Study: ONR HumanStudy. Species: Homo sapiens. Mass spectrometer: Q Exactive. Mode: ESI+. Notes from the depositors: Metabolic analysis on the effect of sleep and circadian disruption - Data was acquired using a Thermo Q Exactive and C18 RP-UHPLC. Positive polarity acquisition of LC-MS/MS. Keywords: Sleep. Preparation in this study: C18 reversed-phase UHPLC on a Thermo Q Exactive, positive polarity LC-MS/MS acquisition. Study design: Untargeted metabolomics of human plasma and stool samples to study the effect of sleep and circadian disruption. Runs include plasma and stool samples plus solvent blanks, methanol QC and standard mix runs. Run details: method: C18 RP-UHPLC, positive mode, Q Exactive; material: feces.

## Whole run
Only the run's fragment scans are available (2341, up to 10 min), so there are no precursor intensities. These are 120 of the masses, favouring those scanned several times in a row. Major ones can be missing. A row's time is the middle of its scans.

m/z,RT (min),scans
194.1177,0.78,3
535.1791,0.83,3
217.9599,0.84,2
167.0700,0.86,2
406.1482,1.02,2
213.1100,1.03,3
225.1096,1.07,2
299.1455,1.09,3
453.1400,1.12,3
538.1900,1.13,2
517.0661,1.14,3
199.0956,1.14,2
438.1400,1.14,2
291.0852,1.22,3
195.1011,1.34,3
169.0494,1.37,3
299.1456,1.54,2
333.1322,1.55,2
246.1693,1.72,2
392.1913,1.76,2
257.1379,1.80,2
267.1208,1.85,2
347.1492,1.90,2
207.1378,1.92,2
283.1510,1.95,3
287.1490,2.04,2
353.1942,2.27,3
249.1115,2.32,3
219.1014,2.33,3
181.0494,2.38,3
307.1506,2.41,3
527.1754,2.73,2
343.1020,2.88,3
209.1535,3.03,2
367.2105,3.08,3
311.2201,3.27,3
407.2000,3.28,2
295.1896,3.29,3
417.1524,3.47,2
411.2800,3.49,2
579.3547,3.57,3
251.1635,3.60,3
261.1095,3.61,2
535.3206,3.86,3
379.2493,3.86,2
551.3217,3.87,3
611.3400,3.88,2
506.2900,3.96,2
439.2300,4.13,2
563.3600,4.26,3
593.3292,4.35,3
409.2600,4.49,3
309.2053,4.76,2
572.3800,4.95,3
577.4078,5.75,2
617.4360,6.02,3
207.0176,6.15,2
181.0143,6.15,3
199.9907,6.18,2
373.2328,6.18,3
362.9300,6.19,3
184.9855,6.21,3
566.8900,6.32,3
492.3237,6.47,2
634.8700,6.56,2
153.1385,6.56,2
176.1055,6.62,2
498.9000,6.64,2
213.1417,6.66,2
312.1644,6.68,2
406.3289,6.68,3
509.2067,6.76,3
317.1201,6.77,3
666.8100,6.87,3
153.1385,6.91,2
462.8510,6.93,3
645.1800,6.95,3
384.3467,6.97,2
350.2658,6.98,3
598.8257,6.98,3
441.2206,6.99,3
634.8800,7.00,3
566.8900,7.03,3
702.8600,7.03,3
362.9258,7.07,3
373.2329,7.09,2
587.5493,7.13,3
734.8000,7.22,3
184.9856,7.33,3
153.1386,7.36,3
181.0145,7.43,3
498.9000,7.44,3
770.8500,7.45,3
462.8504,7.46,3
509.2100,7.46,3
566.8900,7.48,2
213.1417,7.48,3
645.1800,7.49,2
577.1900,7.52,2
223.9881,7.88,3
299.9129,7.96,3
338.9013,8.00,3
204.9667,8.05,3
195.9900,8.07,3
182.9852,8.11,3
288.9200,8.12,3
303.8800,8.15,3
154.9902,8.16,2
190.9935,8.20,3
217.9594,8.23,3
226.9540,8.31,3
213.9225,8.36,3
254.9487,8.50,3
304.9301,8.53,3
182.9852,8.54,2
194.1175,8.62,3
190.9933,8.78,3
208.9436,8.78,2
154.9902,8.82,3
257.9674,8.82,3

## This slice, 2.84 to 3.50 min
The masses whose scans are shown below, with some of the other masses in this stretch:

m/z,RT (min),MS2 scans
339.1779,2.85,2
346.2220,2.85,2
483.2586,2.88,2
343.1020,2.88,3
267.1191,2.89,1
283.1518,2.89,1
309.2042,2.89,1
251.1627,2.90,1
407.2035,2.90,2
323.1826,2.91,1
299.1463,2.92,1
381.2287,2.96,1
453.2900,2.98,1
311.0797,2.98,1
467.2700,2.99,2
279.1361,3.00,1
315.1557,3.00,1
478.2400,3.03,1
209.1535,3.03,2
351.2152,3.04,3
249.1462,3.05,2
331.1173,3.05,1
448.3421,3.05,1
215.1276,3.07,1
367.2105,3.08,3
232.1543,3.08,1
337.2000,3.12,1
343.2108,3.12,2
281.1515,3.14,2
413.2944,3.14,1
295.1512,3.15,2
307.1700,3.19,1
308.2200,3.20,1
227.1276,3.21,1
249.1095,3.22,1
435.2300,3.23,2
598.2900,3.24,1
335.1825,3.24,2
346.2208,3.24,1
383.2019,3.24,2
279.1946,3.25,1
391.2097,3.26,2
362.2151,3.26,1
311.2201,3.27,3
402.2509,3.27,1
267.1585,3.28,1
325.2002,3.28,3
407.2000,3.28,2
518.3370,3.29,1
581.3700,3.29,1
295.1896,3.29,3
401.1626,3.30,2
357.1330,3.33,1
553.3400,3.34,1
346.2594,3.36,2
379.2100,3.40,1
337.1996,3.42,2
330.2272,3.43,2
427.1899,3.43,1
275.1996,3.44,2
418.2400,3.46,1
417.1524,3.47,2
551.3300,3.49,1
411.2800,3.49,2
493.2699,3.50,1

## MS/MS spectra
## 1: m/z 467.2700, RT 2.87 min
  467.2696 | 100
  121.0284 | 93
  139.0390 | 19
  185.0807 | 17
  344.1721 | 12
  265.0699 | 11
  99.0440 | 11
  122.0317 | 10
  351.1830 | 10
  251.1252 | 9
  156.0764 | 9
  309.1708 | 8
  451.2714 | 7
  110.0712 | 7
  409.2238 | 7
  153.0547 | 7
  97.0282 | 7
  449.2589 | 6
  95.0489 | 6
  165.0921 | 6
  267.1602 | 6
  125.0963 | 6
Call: Tentative formulas, best first: C22H40N2NaO7+, score 0.10.

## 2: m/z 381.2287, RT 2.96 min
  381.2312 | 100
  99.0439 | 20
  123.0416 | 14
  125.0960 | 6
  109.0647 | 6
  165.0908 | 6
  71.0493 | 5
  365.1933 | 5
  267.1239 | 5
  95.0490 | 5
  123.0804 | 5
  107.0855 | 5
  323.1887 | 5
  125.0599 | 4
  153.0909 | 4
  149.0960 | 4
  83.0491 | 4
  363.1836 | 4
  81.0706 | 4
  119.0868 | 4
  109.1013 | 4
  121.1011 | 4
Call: Small ions: 109.1013 C8H13+, 107.0855 C8H11+, 81.0706 C6H9+. Tentative formulas, best first: C22H29N4O2+, score 0.44.

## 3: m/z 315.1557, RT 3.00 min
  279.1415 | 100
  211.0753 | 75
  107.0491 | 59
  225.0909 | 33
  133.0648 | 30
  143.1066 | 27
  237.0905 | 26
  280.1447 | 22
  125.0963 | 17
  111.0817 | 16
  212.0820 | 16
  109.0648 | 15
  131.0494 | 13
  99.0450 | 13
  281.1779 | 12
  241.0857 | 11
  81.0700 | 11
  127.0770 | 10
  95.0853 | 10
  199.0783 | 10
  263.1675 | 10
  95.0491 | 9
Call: Ion formula C19H23O4+; adduct and structure open. Confidence 1.00.
Annotated peaks:
  81.0700 C6H9+
  95.0491 C6H7O+
  95.0853 C7H11+
  99.0450 C5H7O2+
  107.0491 C7H7O+
  109.0648 C7H9O+
  111.0817 C7H11O+
  131.0494 C9H7O+
  133.0648 C9H9O+
  143.1066 C8H15O2+
  211.0753 C14H11O2+
  225.0909 C15H13O2+ loss of C4H10O2
  237.0905 C16H13O2+
  241.0857 C15H13O3+ loss of C4H10O

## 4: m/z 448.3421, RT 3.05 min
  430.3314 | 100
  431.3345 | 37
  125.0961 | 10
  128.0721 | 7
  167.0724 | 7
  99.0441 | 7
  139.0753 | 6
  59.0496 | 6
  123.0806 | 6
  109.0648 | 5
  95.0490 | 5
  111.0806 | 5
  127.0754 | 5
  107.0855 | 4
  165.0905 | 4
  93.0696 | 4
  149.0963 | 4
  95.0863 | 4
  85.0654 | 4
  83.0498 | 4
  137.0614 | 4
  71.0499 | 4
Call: Ion formula C27H46NO4+; adduct and structure open. Confidence 0.95. Likely class: Steroids and steroid derivatives.
Annotated peaks:
  59.0496 C3H7O+
  71.0499 C4H7O+
  83.0498 C5H7O+
  85.0654 C5H9O+
  93.0696 C7H9+
  95.0490 C6H7O+
  95.0863 C7H11+
  99.0441 C5H7O2+
  107.0855 C8H11+
  109.0648 C7H9O+
  111.0806 C7H11O+
  127.0754 C7H11O2+
  139.0753 C8H11O2+
  165.0905 C10H13O2+
  430.3314 C27H44NO3+ loss of H2O

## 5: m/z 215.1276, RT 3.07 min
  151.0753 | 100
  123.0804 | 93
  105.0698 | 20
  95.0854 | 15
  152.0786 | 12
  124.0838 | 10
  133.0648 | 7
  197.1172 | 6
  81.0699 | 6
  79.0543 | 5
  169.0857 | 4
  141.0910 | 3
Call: C11H19O4+; most likely C11H18O4 as [M+H]+. No structure assigned. Confidence 0.93.
Annotated peaks:
  79.0543 C6H7+
  81.0699 C6H9+
  95.0854 C7H11+
  105.0698 C8H9+
  133.0648 C9H9O+
  151.0753 C9H11O2+
  169.0857 C9H13O3+ loss of C2H6O
  197.1172 C11H17O3+ loss of H2O
Candidates for C11H18O4 [M+H]+, with the chance of each:
  COC(=O)CCC=CCCCC(=O)OC (in silico), p=11%
  dimethyl 2-(4-methylpent-4-enyl)propanedioate, C=C(C)CCCC(C(=O)OC)C(=O)OC, p=9%
  dimethyl (Z)-3-methyloct-2-enedioate, COC(=O)C=C(C)CCCCC(=O)OC, p=4%
  other, p=76%

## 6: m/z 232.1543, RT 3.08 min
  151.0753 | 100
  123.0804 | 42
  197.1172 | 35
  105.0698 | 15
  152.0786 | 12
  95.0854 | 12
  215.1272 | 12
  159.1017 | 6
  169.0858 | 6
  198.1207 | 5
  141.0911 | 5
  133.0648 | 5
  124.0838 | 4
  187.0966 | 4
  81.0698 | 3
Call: Elutes with scan 5, and together they fit one molecule, C11H18O4, as [M+H]+ there and [M+NH4]+ here. So this ion is probably C11H22NO4+.
Annotated peaks:
  95.0854 C7H11+
  105.0698 C8H9+
  133.0648 C9H9O+
  141.0911 C8H13O2+ loss of C3H9NO2
  151.0753 C9H11O2+
  159.1017 C8H15O3+ loss of C3H7NO
  169.0858 C9H13O3+
  187.0966 C9H15O4+ loss of C2H7N
  197.1172 C11H17O3+ loss of H2O + NH3
  215.1272 C11H19O4+ loss of NH3
Candidates for C11H18O4 [M+NH4]+, with the chance of each:
  ethyl 5-(5-oxooxolan-2-yl)pentanoate, CCOC(=O)CCCCC1CCC(=O)O1, p=14%
  other, p=86%

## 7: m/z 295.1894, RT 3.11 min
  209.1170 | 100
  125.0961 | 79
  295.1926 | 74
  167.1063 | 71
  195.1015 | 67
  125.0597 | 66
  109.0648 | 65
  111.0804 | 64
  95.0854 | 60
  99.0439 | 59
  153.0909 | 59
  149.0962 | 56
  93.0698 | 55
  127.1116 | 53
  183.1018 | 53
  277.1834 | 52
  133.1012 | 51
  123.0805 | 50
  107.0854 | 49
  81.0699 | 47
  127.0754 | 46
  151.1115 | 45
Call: Ion formula C17H27O4+; adduct and structure open. Confidence 0.99.
Annotated peaks:
  81.0699 C6H9+
  93.0698 C7H9+
  95.0854 C7H11+
  99.0439 C5H7O2+
  107.0854 C8H11+
  109.0648 C7H9O+
  111.0804 C7H11O+
  125.0597 C7H9O2+
  127.0754 C7H11O2+
  127.1116 C8H15O+
  133.1012 C10H13+
  151.1115 C10H15O+
  153.0909 C9H13O2+
  167.1063 C10H15O2+
  183.1018 C10H15O3+
  195.1015 C11H15O3+
  209.1170 C12H17O3+ loss of C5H10O
  295.1926 precursor

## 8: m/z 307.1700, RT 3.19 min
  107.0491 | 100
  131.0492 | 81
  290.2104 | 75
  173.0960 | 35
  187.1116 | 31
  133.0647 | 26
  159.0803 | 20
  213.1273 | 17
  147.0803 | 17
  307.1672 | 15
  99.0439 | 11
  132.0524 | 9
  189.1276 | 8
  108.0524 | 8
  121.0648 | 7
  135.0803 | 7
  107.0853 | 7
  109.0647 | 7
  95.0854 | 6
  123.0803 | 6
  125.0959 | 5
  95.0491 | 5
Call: Ion formula C21H23O2+; adduct and structure open. Confidence 0.98.
Annotated peaks:
  95.0491 C6H7O+
  95.0854 C7H11+
  99.0439 C5H7O2+
  107.0491 C7H7O+
  107.0853 C8H11+
  109.0647 C7H9O+
  121.0648 C8H9O+
  131.0492 C9H7O+
  133.0647 C9H9O+
  147.0803 C10H11O+
  159.0803 C11H11O+
  173.0960 C12H13O+
  187.1116 C13H15O+
  189.1276 C13H17O+
  213.1273 C15H17O+ loss of C6H6O
  307.1672 precursor

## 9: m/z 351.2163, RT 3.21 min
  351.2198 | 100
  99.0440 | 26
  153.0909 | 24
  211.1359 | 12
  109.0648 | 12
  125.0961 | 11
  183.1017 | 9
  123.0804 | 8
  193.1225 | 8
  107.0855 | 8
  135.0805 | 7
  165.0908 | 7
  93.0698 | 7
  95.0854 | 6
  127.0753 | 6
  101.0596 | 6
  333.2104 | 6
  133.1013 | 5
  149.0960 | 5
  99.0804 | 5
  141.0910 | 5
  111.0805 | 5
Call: C20H31O5+; most likely C20H30O5 as [M+H]+. No structure assigned. Confidence 0.74.
Annotated peaks:
  93.0698 C7H9+
  95.0854 C7H11+
  99.0440 C5H7O2+
  99.0804 C6H11O+
  101.0596 C5H9O2+
  107.0855 C8H11+
  109.0648 C7H9O+
  111.0805 C7H11O+
  127.0753 C7H11O2+
  133.1013 C10H13+
  141.0910 C8H13O2+
  153.0909 C9H13O2+
  165.0908 C10H13O2+
  183.1017 C10H15O3+
  193.1225 C12H17O2+
  351.2198 precursor

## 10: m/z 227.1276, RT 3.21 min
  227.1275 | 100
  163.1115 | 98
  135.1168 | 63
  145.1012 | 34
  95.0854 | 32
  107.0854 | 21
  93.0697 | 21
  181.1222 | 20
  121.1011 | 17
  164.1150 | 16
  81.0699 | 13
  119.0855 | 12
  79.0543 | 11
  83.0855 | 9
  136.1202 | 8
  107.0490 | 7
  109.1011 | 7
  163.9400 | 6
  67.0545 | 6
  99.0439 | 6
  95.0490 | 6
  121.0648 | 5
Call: Level 3: related to the [M+H]+ ion of Dodecanedioic acid, O=C(O)CCCCCCCCCCC(=O)O, with -H4 (-4.0313 Da). That gives C12H18O4 ([M+H]+). The scaffold is a hypothesis.
Annotated peaks:
  67.0545 C5H7+
  79.0543 C6H7+
  81.0699 C6H9+
  83.0855 C6H11+
  93.0697 C7H9+
  95.0490 C6H7O+
  95.0854 C7H11+
  107.0490 C7H7O+
  107.0854 C8H11+
  109.1011 C8H13+
  119.0855 C9H11+
  121.0648 C8H9O+
  135.1168 C10H15+ loss of C2H4O4
  145.1012 C11H13+
  163.1115 C11H15O+ loss of CH2O2 + H2O
  181.1222 C11H17O2+ loss of CH2O2
  227.1275 precursor

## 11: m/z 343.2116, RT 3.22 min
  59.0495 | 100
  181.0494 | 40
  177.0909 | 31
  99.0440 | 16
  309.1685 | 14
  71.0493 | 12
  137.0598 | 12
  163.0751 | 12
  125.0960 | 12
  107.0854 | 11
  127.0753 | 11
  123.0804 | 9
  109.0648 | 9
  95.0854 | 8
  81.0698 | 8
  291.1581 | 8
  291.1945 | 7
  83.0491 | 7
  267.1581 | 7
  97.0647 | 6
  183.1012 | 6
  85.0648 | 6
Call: C18H31O6+; most likely C18H30O6 as [M+H]+. No structure assigned. A better scan would help confirm this. Confidence 0.72.
Annotated peaks:
  59.0495 C3H7O+
  71.0493 C4H7O+
  81.0698 C6H9+
  83.0491 C5H7O+
  85.0648 C5H9O+
  95.0854 C7H11+
  97.0647 C6H9O+
  99.0440 C5H7O2+
  107.0854 C8H11+
  109.0648 C7H9O+
  127.0753 C7H11O2+
  137.0598 C8H9O2+
  163.0751 C10H11O2+
  177.0909 C11H13O2+
  181.0494 C9H9O4+
  183.1012 C10H15O3+
  267.1581 C15H23O4+ loss of C3H8O2
  291.1581 C17H23O4+
  309.1685 C17H25O5+

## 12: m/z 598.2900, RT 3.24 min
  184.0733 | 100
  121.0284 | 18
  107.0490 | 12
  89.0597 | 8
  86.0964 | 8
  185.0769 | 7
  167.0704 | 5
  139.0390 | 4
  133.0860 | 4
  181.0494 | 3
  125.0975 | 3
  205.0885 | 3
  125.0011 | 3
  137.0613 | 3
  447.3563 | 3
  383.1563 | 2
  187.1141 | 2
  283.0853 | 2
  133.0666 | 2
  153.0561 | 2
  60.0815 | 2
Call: Small ions: 89.0597 C4H9O2+, 86.0964 C5H12N+.

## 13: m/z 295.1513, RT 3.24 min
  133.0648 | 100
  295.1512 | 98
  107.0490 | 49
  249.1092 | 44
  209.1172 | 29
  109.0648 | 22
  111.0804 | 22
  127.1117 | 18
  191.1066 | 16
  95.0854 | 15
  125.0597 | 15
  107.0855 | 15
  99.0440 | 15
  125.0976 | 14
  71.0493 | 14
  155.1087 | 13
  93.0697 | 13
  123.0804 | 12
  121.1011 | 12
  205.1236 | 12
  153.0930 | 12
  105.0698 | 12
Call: Reads as inorganic or metal-containing ion. A better scan would help confirm this. Confidence 0.75.

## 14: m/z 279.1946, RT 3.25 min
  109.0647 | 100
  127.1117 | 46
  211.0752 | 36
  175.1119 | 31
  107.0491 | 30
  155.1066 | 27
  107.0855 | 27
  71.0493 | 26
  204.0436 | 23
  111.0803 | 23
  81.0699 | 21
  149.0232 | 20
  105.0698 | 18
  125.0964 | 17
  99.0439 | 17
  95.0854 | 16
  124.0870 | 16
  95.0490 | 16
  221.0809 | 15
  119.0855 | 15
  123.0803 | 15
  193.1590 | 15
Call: Ion formula C17H27O3+; adduct and structure open. Confidence 0.98.
Annotated peaks:
  71.0493 C4H7O+
  81.0699 C6H9+
  95.0490 C6H7O+
  95.0854 C7H11+
  99.0439 C5H7O2+
  105.0698 C8H9+
  107.0491 C7H7O+
  107.0855 C8H11+
  109.0647 C7H9O+
  111.0803 C7H11O+
  119.0855 C9H11+
  127.1117 C8H15O+
  155.1066 C9H15O2+
  175.1119 C12H15O+
  193.1590 C13H21O+ loss of C4H6O2

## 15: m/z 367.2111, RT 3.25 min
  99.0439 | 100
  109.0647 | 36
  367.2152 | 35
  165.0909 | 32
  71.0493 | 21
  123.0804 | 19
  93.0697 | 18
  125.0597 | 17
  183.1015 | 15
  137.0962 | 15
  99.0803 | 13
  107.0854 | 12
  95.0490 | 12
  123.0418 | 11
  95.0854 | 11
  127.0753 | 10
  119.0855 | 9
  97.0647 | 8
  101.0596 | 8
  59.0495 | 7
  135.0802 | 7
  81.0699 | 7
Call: C20H31O6+; most likely C20H30O6 as [M+H]+. No structure assigned. Confidence 0.79.
Annotated peaks:
  59.0495 C3H7O+
  71.0493 C4H7O+
  81.0699 C6H9+
  93.0697 C7H9+
  95.0490 C6H7O+
  95.0854 C7H11+
  97.0647 C6H9O+
  99.0439 C5H7O2+
  99.0803 C6H11O+
  101.0596 C5H9O2+
  107.0854 C8H11+
  109.0647 C7H9O+
  119.0855 C9H11+
  125.0597 C7H9O2+
  127.0753 C7H11O2+
  137.0962 C9H13O+
  165.0909 C10H13O2+
  183.1015 C10H15O3+
  367.2152 precursor

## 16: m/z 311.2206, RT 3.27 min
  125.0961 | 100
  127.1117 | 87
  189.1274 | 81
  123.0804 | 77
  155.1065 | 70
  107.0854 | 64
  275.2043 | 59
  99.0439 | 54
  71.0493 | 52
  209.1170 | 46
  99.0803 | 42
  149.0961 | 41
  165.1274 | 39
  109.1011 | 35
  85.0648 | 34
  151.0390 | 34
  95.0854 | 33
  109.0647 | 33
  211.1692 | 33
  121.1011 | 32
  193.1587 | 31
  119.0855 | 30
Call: Ion formula C18H31O4+; adduct and structure open. Confidence 0.99.
Annotated peaks:
  71.0493 C4H7O+
  85.0648 C5H9O+
  95.0854 C7H11+
  99.0439 C5H7O2+
  99.0803 C6H11O+
  107.0854 C8H11+
  109.0647 C7H9O+
  109.1011 C8H13+
  119.0855 C9H11+
  127.1117 C8H15O+
  151.0390 C8H7O3+
  155.1065 C9H15O2+
  165.1274 C11H17O+
  193.1587 C13H21O+
  209.1170 C12H17O3+
  211.1692 C13H23O2+

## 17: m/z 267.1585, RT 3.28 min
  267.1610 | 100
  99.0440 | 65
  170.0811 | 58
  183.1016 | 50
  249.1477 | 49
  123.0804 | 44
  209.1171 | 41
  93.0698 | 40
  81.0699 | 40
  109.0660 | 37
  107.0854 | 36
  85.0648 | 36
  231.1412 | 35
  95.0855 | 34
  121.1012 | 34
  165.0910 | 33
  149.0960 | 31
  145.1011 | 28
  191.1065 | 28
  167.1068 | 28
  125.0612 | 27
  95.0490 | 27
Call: Ion formula C15H23O4+; adduct and structure open. Confidence 1.00.
Annotated peaks:
  81.0699 C6H9+
  85.0648 C5H9O+
  93.0698 C7H9+
  95.0490 C6H7O+
  95.0855 C7H11+
  99.0440 C5H7O2+
  107.0854 C8H11+
  109.0660 C7H9O+
  145.1011 C11H13+
  165.0910 C10H13O2+
  167.1068 C10H15O2+
  183.1016 C10H15O3+ loss of C5H8O
  191.1065 C12H15O2+ loss of C3H8O2
  209.1171 C12H17O3+ loss of C3H6O
  249.1477 C15H21O3+ loss of H2O
  267.1610 precursor

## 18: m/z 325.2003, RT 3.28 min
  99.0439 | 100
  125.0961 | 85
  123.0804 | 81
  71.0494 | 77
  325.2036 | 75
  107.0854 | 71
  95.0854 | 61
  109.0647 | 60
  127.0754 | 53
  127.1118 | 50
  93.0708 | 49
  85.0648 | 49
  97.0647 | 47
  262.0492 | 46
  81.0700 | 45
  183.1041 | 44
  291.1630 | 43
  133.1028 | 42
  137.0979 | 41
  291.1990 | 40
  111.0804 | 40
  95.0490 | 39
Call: Ion formula C18H29O5+; adduct and structure open. Confidence 0.92.
Annotated peaks:
  71.0494 C4H7O+
  81.0700 C6H9+
  85.0648 C5H9O+
  93.0708 C7H9+
  95.0490 C6H7O+
  95.0854 C7H11+
  97.0647 C6H9O+
  99.0439 C5H7O2+
  107.0854 C8H11+
  109.0647 C7H9O+
  111.0804 C7H11O+
  127.0754 C7H11O2+
  127.1118 C8H15O+
  325.2036 precursor

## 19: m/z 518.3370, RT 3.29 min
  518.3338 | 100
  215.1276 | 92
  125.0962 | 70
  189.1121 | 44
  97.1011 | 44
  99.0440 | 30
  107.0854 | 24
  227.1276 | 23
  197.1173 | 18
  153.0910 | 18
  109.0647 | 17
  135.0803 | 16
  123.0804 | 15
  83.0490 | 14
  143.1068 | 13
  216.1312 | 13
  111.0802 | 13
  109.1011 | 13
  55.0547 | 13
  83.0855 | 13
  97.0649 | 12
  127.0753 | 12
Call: Small ions: 109.1011 C8H13+, 107.0854 C8H11+, 97.1011 C7H13+, 83.0855 C6H11+, 55.0547 C4H7+.

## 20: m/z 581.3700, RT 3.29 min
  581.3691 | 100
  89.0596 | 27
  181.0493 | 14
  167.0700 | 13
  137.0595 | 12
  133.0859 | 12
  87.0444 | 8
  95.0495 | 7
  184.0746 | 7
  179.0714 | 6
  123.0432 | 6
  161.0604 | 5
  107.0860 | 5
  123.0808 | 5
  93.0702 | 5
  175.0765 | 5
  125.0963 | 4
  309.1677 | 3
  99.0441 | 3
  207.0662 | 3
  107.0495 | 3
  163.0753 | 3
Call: Small ions: 107.0860 C8H11+, 93.0702 C7H9+, 89.0596 C4H9O2+, 87.0444 C4H7O2+. Often a marker: 89.0596 (polyethylene glycol unit); isomers are possible. Tentative formulas, best first: C32H53O9+, score 0.15.

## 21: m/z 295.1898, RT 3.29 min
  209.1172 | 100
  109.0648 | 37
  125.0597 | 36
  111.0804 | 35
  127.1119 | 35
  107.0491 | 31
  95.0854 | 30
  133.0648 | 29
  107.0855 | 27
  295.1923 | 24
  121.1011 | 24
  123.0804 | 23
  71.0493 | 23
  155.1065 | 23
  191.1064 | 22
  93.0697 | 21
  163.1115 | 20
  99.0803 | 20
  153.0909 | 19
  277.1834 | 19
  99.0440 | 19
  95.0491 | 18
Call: C17H27O4+; most likely C17H26O4 as [M+H]+. No structure assigned. Confidence 0.89.
Annotated peaks:
  71.0493 C4H7O+
  93.0697 C7H9+
  95.0491 C6H7O+
  95.0854 C7H11+
  99.0440 C5H7O2+
  99.0803 C6H11O+
  107.0491 C7H7O+
  107.0855 C8H11+
  109.0648 C7H9O+
  111.0804 C7H11O+
  125.0597 C7H9O2+
  127.1119 C8H15O+
  133.0648 C9H9O+
  153.0909 C9H13O2+
  155.1065 C9H15O2+
  163.1115 C11H15O+
  191.1064 C12H15O2+
  209.1172 C12H17O3+ loss of C5H10O
  295.1923 precursor

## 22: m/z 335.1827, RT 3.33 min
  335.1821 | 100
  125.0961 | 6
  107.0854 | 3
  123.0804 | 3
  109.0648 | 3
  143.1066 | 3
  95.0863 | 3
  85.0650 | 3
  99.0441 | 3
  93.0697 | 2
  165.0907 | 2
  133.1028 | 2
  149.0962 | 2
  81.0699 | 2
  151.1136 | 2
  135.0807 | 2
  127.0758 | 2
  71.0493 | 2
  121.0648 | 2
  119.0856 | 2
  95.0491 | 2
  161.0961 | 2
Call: C17H28NaO5+; most likely C17H28O5 as [M+Na]+. No structure assigned. A better scan would help confirm this. Confidence 0.74.
Annotated peaks:
  71.0493 C4H7O+
  81.0699 C6H9+
  85.0650 C5H9O+
  93.0697 C7H9+
  95.0491 C6H7O+
  95.0863 C7H11+
  99.0441 C5H7O2+
  107.0854 C8H11+
  109.0648 C7H9O+
  119.0856 C9H11+
  121.0648 C8H9O+
  127.0758 C7H11O2+
  143.1066 C8H15O2+
  161.0961 C11H13O+
  165.0907 C10H13O2+
  335.1821 precursor

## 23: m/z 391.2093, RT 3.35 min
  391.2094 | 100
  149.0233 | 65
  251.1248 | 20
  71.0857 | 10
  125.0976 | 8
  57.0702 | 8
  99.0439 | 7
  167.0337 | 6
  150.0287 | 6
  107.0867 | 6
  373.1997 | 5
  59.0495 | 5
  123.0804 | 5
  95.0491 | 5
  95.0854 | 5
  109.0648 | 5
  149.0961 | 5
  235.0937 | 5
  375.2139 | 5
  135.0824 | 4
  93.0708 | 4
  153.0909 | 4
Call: C20H32NaO6+; most likely C20H32O6 as [M+Na]+. No structure assigned. Confidence 0.72.
Annotated peaks:
  57.0702 C4H9+
  59.0495 C3H7O+
  71.0857 C5H11+
  93.0708 C7H9+
  95.0491 C6H7O+
  95.0854 C7H11+
  99.0439 C5H7O2+
  107.0867 C8H11+
  109.0648 C7H9O+
  149.0233 C8H5O3+
  153.0909 C9H13O2+
  167.0337 C8H7O4+
  235.0937 C11H16NaO4+
  251.1248 C12H20NaO4+
  373.1997 C20H30NaO5+ loss of H2O
  391.2094 precursor

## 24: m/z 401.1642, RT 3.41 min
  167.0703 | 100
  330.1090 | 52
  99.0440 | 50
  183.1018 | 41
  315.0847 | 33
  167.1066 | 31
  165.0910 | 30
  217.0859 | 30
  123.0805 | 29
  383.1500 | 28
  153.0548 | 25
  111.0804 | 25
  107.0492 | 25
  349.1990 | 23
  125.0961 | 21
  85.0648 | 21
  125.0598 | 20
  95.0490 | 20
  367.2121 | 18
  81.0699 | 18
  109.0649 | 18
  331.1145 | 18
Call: Small ions: 81.0699 C6H9+.

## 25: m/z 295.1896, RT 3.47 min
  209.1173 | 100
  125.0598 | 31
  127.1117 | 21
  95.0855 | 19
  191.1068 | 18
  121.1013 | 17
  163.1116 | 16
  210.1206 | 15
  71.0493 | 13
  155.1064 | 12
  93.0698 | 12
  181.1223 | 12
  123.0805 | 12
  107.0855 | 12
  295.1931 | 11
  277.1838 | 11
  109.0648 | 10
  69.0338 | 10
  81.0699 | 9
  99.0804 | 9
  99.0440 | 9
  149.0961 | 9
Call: C17H27O4+; most likely C17H26O4 as [M+H]+. No structure assigned. Confidence 0.89.
Annotated peaks:
  69.0338 C4H5O+
  71.0493 C4H7O+
  81.0699 C6H9+
  93.0698 C7H9+
  95.0855 C7H11+
  99.0440 C5H7O2+
  99.0804 C6H11O+
  107.0855 C8H11+
  109.0648 C7H9O+
  125.0598 C7H9O2+
  127.1117 C8H15O+
  155.1064 C9H15O2+
  163.1116 C11H15O+
  181.1223 C11H17O2+
  191.1068 C12H15O2+
  209.1173 C12H17O3+ loss of C5H10O
  295.1931 precursor

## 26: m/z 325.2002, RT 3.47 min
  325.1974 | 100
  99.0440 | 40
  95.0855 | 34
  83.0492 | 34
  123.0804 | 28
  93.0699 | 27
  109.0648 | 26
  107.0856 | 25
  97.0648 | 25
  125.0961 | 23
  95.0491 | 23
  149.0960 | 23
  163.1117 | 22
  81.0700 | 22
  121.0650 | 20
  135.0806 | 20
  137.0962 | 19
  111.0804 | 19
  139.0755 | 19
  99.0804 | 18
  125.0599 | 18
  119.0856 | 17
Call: C18H29O5+; most likely C18H28O5 as [M+H]+. No structure assigned. Confidence 0.86.
Annotated peaks:
  81.0700 C6H9+
  83.0492 C5H7O+
  93.0699 C7H9+
  95.0491 C6H7O+
  95.0855 C7H11+
  97.0648 C6H9O+
  99.0440 C5H7O2+
  99.0804 C6H11O+
  107.0856 C8H11+
  109.0648 C7H9O+
  111.0804 C7H11O+
  119.0856 C9H11+
  121.0650 C8H9O+
  125.0599 C7H9O2+
  137.0962 C9H13O+
  139.0755 C8H11O2+
  163.1117 C11H15O+
  325.1974 precursor
Candidates for C18H28O5 [M+H]+, with the chance of each:
  Hymeglusin, CC(=CC(=O)O)C=C(C)CC(C)CCCCC1OC(=O)C1CO, p=9%
  CC12CC3OCCCC3OC1CC1OC3CCCOC3CC1O2, p=5%
  other, p=86%

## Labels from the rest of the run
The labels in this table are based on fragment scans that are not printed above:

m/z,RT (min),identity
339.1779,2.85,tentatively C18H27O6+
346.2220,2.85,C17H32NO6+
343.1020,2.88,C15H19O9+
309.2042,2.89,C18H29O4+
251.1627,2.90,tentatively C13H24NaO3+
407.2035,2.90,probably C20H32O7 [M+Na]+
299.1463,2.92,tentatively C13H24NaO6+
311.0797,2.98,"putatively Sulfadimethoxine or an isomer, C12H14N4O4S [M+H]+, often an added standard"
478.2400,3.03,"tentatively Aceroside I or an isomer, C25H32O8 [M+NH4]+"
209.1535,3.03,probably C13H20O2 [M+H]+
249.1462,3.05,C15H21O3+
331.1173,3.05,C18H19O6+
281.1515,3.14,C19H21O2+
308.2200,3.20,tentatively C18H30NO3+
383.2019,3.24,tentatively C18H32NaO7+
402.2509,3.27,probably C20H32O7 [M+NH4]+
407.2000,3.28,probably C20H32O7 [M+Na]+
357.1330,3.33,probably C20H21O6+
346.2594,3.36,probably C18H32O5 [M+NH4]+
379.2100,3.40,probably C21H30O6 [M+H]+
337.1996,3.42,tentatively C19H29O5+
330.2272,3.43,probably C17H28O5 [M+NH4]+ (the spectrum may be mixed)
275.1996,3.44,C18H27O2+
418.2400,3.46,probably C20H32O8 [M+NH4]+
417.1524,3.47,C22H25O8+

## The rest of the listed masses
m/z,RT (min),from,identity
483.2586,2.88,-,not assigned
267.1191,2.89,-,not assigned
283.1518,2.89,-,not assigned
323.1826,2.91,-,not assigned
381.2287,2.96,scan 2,not assigned
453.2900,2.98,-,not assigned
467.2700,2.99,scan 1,not assigned
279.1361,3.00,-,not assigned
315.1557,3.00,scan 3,C19H23O4+
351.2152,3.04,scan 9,probably C20H30O5 [M+H]+
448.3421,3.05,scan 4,C27H46NO4+
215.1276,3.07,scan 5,probably C11H18O4 [M+H]+
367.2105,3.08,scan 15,probably C20H30O6 [M+H]+
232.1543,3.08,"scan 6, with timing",probably [M+NH4]+ of the molecule that gives 215.1276 (C11H18O4)
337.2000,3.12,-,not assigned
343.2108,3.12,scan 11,probably C18H30O6 [M+H]+
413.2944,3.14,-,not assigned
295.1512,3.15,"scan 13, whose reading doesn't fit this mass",not assigned
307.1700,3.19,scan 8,C21H23O2+
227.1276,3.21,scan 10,probably C12H18O4 [M+H]+
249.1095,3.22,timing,probably [M+Na]+ of the molecule that gives 227.1276 (C12H18O4)
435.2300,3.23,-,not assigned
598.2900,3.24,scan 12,not assigned
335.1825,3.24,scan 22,probably C17H28O5 [M+Na]+
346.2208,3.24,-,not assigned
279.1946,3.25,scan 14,C17H27O3+
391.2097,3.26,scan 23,probably C20H32O6 [M+Na]+
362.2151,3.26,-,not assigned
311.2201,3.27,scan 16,C18H31O4+
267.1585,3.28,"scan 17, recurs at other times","C15H23O4+ (perhaps background, or a peak's tail)"
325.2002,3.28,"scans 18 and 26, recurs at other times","probably C18H28O5 [M+H]+ (perhaps background, or a peak's tail)"
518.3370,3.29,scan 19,not assigned
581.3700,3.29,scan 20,not assigned
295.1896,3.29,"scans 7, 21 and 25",probably C17H26O4 [M+H]+
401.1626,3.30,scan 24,not assigned
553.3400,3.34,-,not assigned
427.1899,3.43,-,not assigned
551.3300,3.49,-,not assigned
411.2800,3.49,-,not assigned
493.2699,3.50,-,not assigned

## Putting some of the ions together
- At 3.07 min, 2 masses probably come from one molecule, C11H18O4: 215.1276 [M+H]+ and 232.1543 [M+NH4]+.
- At 3.21 min, 2 masses probably come from one molecule, C12H18O4: 227.1276 [M+H]+ and 249.1095 [M+Na]+.